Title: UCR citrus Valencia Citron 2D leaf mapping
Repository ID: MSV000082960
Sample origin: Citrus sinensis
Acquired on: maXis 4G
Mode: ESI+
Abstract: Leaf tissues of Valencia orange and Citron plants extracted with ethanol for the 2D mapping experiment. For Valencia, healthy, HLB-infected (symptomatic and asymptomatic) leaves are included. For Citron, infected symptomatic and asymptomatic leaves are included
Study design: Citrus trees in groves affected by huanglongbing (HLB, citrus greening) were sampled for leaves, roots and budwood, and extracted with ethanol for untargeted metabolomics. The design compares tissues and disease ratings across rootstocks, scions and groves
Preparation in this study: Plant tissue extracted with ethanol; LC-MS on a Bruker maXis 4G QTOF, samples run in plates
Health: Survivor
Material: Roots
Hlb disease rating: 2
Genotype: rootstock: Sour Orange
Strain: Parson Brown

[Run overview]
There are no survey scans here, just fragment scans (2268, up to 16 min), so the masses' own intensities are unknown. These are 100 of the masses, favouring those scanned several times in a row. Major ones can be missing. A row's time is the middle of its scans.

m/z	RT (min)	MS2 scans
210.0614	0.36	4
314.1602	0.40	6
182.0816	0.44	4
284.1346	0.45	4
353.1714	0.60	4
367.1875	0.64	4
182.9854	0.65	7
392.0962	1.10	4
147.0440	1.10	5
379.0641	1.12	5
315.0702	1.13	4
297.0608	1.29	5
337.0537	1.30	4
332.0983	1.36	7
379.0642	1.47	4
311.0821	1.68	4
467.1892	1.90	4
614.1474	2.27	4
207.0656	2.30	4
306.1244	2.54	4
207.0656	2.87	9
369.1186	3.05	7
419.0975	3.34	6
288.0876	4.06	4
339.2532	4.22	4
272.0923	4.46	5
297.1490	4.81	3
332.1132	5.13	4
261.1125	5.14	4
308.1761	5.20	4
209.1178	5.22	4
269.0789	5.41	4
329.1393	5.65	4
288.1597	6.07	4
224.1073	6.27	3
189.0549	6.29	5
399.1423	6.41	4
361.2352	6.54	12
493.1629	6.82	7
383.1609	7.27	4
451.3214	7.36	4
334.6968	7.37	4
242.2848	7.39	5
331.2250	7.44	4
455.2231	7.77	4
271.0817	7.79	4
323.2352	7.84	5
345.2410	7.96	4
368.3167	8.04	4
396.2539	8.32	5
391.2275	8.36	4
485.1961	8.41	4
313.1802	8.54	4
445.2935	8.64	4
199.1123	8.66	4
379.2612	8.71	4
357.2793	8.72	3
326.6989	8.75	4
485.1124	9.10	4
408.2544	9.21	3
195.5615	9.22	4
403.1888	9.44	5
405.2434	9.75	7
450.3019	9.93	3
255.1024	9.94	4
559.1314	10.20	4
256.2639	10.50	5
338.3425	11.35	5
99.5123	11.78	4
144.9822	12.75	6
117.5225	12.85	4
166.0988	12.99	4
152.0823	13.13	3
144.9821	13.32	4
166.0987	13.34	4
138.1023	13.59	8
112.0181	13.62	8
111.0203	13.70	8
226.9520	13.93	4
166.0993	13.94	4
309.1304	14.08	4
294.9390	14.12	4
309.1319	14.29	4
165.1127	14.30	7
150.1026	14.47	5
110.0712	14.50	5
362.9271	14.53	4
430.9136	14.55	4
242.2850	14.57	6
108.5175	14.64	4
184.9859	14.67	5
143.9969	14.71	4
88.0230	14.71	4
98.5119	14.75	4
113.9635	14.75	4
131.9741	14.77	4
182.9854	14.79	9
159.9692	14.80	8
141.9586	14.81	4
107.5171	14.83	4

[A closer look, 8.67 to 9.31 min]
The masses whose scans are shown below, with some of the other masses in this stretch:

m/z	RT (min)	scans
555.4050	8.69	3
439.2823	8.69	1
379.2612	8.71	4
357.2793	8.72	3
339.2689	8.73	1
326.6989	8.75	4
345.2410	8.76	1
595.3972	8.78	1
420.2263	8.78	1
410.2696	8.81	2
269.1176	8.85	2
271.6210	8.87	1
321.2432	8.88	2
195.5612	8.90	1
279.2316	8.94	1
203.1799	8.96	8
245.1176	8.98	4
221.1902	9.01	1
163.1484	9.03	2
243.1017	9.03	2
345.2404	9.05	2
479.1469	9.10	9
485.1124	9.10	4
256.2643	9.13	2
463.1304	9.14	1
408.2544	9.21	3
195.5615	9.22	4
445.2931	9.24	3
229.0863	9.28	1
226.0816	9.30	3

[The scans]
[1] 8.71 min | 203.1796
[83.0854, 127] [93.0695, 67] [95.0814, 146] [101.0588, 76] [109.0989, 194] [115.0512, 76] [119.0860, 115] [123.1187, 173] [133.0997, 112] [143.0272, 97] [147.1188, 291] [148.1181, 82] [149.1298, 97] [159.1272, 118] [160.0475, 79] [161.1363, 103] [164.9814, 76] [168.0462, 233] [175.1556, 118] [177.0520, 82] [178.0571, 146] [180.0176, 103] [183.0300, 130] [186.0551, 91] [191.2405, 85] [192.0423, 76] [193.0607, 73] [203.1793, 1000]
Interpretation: Composition C15H23+; not identified further. Some main peaks are unassigned, so the spectrum may be mixed.

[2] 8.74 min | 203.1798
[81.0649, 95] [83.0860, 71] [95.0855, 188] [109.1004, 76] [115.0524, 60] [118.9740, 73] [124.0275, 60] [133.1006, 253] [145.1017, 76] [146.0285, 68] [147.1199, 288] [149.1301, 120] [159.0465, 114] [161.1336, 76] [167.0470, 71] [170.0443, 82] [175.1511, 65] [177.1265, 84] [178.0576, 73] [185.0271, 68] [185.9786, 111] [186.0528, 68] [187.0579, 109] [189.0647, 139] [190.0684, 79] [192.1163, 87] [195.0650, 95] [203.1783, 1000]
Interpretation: Tentative composition C15H23+.

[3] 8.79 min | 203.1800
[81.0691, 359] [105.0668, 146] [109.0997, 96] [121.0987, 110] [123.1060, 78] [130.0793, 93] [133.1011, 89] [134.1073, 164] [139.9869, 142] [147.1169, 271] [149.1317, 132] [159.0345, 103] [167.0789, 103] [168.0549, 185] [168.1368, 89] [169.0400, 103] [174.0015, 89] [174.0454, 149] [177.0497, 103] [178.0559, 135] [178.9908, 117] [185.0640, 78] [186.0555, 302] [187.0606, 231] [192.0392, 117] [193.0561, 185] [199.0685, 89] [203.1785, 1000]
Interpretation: Tentative composition C15H23+. Some main peaks are unassigned, so the spectrum may be mixed.

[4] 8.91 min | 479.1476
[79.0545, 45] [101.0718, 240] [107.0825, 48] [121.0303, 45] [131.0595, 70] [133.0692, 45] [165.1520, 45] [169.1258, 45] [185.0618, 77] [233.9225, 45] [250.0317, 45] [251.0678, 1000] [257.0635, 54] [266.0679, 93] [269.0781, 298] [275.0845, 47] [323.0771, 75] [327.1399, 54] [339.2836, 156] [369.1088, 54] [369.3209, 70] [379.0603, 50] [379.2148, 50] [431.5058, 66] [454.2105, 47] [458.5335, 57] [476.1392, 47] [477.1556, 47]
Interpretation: Tentative composition C28H24NaO6+. Likely class: Pyrans.
Peaks: m/z 369.1088 C22H18NaO4+; m/z 269.0781 C14H14NaO4+; m/z 251.0678 C14H12NaO3+; m/z 79.0545 C6H7+

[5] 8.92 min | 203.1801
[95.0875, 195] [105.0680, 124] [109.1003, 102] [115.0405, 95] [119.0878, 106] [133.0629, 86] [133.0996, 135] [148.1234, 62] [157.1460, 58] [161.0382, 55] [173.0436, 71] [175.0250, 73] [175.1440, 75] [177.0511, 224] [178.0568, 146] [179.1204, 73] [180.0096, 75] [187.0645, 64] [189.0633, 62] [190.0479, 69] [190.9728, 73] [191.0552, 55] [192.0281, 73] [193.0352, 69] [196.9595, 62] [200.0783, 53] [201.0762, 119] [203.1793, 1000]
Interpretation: Composition C15H23+; not identified further. A better scan would help confirm this.

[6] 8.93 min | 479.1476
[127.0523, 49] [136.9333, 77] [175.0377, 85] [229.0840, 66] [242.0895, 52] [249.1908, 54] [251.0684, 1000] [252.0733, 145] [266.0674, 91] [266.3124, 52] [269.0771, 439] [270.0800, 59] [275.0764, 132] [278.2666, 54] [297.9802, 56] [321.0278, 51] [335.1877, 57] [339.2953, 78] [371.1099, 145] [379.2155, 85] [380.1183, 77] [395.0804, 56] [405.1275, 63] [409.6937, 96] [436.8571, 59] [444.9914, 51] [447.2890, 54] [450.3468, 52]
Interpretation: Tentative composition C28H24NaO6+. This ion alone may not settle the call.
Peaks: m/z 251.0684 C14H12NaO3+; m/z 229.0840 C12H14NaO3+

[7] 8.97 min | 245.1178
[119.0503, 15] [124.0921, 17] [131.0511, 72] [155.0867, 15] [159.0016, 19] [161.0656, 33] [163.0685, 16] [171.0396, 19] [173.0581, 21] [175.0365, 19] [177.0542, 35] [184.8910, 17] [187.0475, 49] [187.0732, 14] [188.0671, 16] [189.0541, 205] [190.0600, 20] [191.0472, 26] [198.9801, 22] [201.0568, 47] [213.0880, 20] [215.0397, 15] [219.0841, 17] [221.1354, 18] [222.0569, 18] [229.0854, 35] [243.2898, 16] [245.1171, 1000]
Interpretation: Tentatively Osthole, COc1ccc2ccc(=O)oc2c1CC=C(C)C or a related isomer (C15H16O3, [M+H]+).
Peaks: m/z 245.1171 C15H17O3+ precursor; m/z 229.0854 C14H13O3+ (loss of CH4); m/z 189.0541 C11H9O3+ (loss of C4H8); m/z 177.0542 C10H9O3+ (loss of C5H8)
Possible structures for C15H16O3 [M+H]+ (probability): Osthole, COc1ccc2ccc(=O)oc2c1CC=C(C)C: 34%; not listed: 66%

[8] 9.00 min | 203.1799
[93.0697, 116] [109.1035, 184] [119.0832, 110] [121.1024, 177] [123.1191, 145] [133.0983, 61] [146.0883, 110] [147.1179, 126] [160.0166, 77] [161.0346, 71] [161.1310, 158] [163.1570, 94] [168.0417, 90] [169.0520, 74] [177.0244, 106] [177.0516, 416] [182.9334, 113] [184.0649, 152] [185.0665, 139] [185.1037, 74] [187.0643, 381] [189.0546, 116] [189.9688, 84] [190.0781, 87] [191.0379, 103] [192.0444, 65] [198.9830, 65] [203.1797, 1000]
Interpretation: Composition C15H23+; not identified further. A better scan would help confirm this. Some main peaks are unassigned, so the spectrum may be mixed.

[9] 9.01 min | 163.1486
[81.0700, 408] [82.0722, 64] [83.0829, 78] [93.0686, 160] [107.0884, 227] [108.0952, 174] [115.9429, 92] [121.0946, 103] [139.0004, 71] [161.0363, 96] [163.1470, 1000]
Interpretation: Composition C12H19+; not identified further.

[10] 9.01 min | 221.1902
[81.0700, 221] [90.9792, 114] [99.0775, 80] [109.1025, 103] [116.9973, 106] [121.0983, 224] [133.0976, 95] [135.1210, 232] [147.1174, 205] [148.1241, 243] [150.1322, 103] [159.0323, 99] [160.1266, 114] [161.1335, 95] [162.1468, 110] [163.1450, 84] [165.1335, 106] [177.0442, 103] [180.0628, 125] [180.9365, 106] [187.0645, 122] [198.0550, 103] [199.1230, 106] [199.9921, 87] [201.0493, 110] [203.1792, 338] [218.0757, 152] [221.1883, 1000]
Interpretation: Precursor loses H2O to 203.1792. Small ions: 81.0700 C6H9+.

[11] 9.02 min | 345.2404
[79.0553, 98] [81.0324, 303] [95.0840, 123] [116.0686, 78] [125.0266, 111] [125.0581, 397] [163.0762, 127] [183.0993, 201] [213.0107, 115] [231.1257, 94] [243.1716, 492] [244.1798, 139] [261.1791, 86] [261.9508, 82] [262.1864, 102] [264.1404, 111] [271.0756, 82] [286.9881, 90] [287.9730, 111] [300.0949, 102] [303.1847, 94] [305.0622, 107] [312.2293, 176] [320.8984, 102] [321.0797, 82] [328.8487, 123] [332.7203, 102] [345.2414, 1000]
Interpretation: Tentative composition C20H34NaO3+.

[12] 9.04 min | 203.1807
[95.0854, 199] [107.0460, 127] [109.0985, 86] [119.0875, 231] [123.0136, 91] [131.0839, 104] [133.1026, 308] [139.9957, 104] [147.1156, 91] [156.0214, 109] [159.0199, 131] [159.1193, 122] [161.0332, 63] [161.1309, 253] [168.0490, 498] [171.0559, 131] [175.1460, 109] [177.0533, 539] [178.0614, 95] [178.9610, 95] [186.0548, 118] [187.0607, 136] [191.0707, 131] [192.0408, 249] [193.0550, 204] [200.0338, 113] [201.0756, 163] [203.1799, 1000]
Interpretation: Composition C15H23+; not identified further. A better scan would help confirm this. Some main peaks are unassigned, so the spectrum may be mixed.

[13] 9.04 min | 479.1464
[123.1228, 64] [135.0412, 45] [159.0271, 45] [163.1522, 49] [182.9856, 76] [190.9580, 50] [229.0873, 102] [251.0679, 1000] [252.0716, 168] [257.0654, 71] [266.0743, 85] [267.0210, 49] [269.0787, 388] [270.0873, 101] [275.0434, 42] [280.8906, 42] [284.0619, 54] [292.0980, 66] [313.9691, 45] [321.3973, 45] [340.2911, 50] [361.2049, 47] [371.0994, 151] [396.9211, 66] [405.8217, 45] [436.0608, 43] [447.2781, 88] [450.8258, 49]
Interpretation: No annotation.

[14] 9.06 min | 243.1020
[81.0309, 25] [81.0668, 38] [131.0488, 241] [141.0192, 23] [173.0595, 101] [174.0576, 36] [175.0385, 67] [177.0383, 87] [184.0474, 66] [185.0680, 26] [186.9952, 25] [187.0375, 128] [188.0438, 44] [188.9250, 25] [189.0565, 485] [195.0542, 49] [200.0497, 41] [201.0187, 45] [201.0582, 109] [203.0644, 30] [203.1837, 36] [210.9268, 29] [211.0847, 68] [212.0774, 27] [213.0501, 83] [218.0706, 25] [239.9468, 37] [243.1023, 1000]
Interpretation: Composition C15H15O3+; not identified further.

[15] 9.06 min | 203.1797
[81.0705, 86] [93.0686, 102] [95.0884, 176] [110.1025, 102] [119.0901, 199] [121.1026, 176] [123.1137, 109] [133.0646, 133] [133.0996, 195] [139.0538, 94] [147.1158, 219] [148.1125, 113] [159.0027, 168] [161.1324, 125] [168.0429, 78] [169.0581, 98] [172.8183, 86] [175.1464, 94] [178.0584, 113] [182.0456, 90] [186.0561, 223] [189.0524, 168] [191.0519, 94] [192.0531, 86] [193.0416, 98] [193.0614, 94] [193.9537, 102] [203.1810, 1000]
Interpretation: Precursor loses C3H6 to 161.1324, C4H8 to 147.1158. Small ions: 161.1324 C12H17+, 81.0705 C6H9+.

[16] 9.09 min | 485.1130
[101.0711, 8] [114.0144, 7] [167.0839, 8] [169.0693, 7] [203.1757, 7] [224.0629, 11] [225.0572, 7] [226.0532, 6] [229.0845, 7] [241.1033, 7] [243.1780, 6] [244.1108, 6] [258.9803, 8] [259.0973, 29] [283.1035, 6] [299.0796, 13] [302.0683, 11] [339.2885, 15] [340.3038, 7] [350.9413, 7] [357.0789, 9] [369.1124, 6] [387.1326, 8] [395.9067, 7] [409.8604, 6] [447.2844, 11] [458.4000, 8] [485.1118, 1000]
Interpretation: Tentative composition C23H21F3N2NaO3S+. This ion alone may not settle the call.
Peaks: m/z 485.1118 C23H21F3N2NaO3S+ precursor; m/z 244.1108 C13H16FNNaO+; m/z 226.0532 C10H12NO3S+; m/z 169.0693 C6H14FO2S+; m/z 114.0144 C5H2F2N+; m/z 101.0711 C4H9N2O+

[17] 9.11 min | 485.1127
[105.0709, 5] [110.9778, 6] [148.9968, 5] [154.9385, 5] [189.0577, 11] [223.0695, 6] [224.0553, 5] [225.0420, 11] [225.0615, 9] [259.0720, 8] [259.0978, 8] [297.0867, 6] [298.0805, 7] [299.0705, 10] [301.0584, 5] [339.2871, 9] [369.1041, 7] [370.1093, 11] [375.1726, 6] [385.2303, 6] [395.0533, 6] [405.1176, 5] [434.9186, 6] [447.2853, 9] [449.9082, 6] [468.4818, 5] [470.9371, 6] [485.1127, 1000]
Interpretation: Tentative composition C23H21F3N2NaO3S+. This ion alone may not settle the call.
Peaks: m/z 485.1127 C23H21F3N2NaO3S+ precursor; m/z 405.1176 C22H17F3N2NaO+ (loss of CH4O2S); m/z 395.0533 C20H14F2NaO3S+ (loss of C3H7FN2); m/z 370.1093 C18H19F3NO2S+; m/z 298.0805 C16H12F3NNa+; m/z 225.0615 C9H9F3N2Na+; m/z 224.0553 C8H12F2NO2S+; m/z 189.0577 C8H13O3S+; m/z 105.0709 C5H10FO+

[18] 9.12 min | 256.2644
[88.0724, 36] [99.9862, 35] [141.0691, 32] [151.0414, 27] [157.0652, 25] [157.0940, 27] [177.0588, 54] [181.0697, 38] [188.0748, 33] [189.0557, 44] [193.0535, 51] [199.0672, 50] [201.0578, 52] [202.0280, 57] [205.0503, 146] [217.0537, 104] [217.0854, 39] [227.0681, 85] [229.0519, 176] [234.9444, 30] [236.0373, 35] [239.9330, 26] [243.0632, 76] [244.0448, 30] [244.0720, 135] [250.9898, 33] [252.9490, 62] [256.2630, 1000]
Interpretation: Tentative composition C16H34NO+. A better scan would help confirm this.

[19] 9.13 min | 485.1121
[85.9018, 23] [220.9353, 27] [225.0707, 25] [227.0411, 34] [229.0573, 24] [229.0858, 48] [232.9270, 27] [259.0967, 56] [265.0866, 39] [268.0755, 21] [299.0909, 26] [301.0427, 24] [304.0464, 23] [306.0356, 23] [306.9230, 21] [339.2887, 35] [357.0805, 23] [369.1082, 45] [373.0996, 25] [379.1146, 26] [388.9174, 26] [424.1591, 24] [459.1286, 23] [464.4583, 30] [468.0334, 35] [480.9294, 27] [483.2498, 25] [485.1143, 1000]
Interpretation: Composition C23H21F3N2NaO3S+; not identified further. This ion alone may not settle the call.

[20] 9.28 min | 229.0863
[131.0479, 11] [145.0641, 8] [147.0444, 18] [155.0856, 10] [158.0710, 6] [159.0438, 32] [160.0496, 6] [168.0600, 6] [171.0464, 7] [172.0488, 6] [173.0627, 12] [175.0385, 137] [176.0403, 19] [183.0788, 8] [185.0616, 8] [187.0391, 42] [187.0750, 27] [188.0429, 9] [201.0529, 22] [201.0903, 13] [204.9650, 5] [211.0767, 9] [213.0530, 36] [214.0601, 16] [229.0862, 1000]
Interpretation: C14H13O3+; most likely C14H12O3 as [M+H]+. No structure assigned. Likely class: Coumarins and derivatives.
Peaks: m/z 229.0862 C14H13O3+ precursor; m/z 201.0903 C13H13O2+ (loss of CO); m/z 187.0750 C12H11O2+ (loss of C2H2O); m/z 187.0391 C11H7O3+ (loss of C3H6); m/z 175.0385 C10H7O3+ (loss of C4H6); m/z 159.0438 C10H7O2+ (loss of C4H6O); m/z 155.0856 C12H11+ (loss of C2H2O3); m/z 147.0444 C9H7O2+ (loss of C5H6O); m/z 145.0641 C10H9O+ (loss of C4H4O2)
Possible structures for C14H12O3 [M+H]+ (probability): Seselin, CC1(C)C=Cc2c(ccc3ccc(=O)oc23)O1: 19%; Xanthyletin, CC1(C)C=Cc2cc3ccc(=O)oc3cc2O1: 11%; not listed: 70%

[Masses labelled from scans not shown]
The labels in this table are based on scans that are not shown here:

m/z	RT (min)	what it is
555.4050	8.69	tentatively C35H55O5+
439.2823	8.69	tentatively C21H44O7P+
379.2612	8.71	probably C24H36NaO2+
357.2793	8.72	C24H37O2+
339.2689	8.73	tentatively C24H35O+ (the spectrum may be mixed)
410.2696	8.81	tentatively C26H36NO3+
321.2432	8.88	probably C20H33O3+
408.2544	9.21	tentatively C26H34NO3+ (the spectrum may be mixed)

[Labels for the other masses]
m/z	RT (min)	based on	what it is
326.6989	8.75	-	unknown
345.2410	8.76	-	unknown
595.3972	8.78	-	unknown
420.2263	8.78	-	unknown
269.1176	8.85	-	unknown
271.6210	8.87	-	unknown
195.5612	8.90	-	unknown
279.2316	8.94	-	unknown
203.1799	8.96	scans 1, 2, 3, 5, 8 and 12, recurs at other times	probably C15H23+ (the spectrum may be mixed) (perhaps background, or a peak's tail)
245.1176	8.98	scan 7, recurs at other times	tentatively Osthole or an isomer, C15H16O3 [M+H]+ (perhaps background, or a peak's tail)
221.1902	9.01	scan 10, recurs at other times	unknown (perhaps background, or a peak's tail)
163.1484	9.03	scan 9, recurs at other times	probably C12H19+ (perhaps background, or a peak's tail)
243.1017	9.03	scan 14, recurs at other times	probably C15H15O3+ (perhaps background, or a peak's tail)
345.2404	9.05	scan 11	tentatively C20H34NaO3+
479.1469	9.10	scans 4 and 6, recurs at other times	tentatively C28H24NaO6+ (perhaps background, or a peak's tail)
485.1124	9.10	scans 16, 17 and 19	tentatively C23H21F3N2NaO3S+
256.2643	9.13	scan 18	tentatively C16H34NO+
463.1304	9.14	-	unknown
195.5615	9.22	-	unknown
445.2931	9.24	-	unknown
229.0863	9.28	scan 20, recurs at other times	probably C14H12O3 [M+H]+ (perhaps background, or a peak's tail)
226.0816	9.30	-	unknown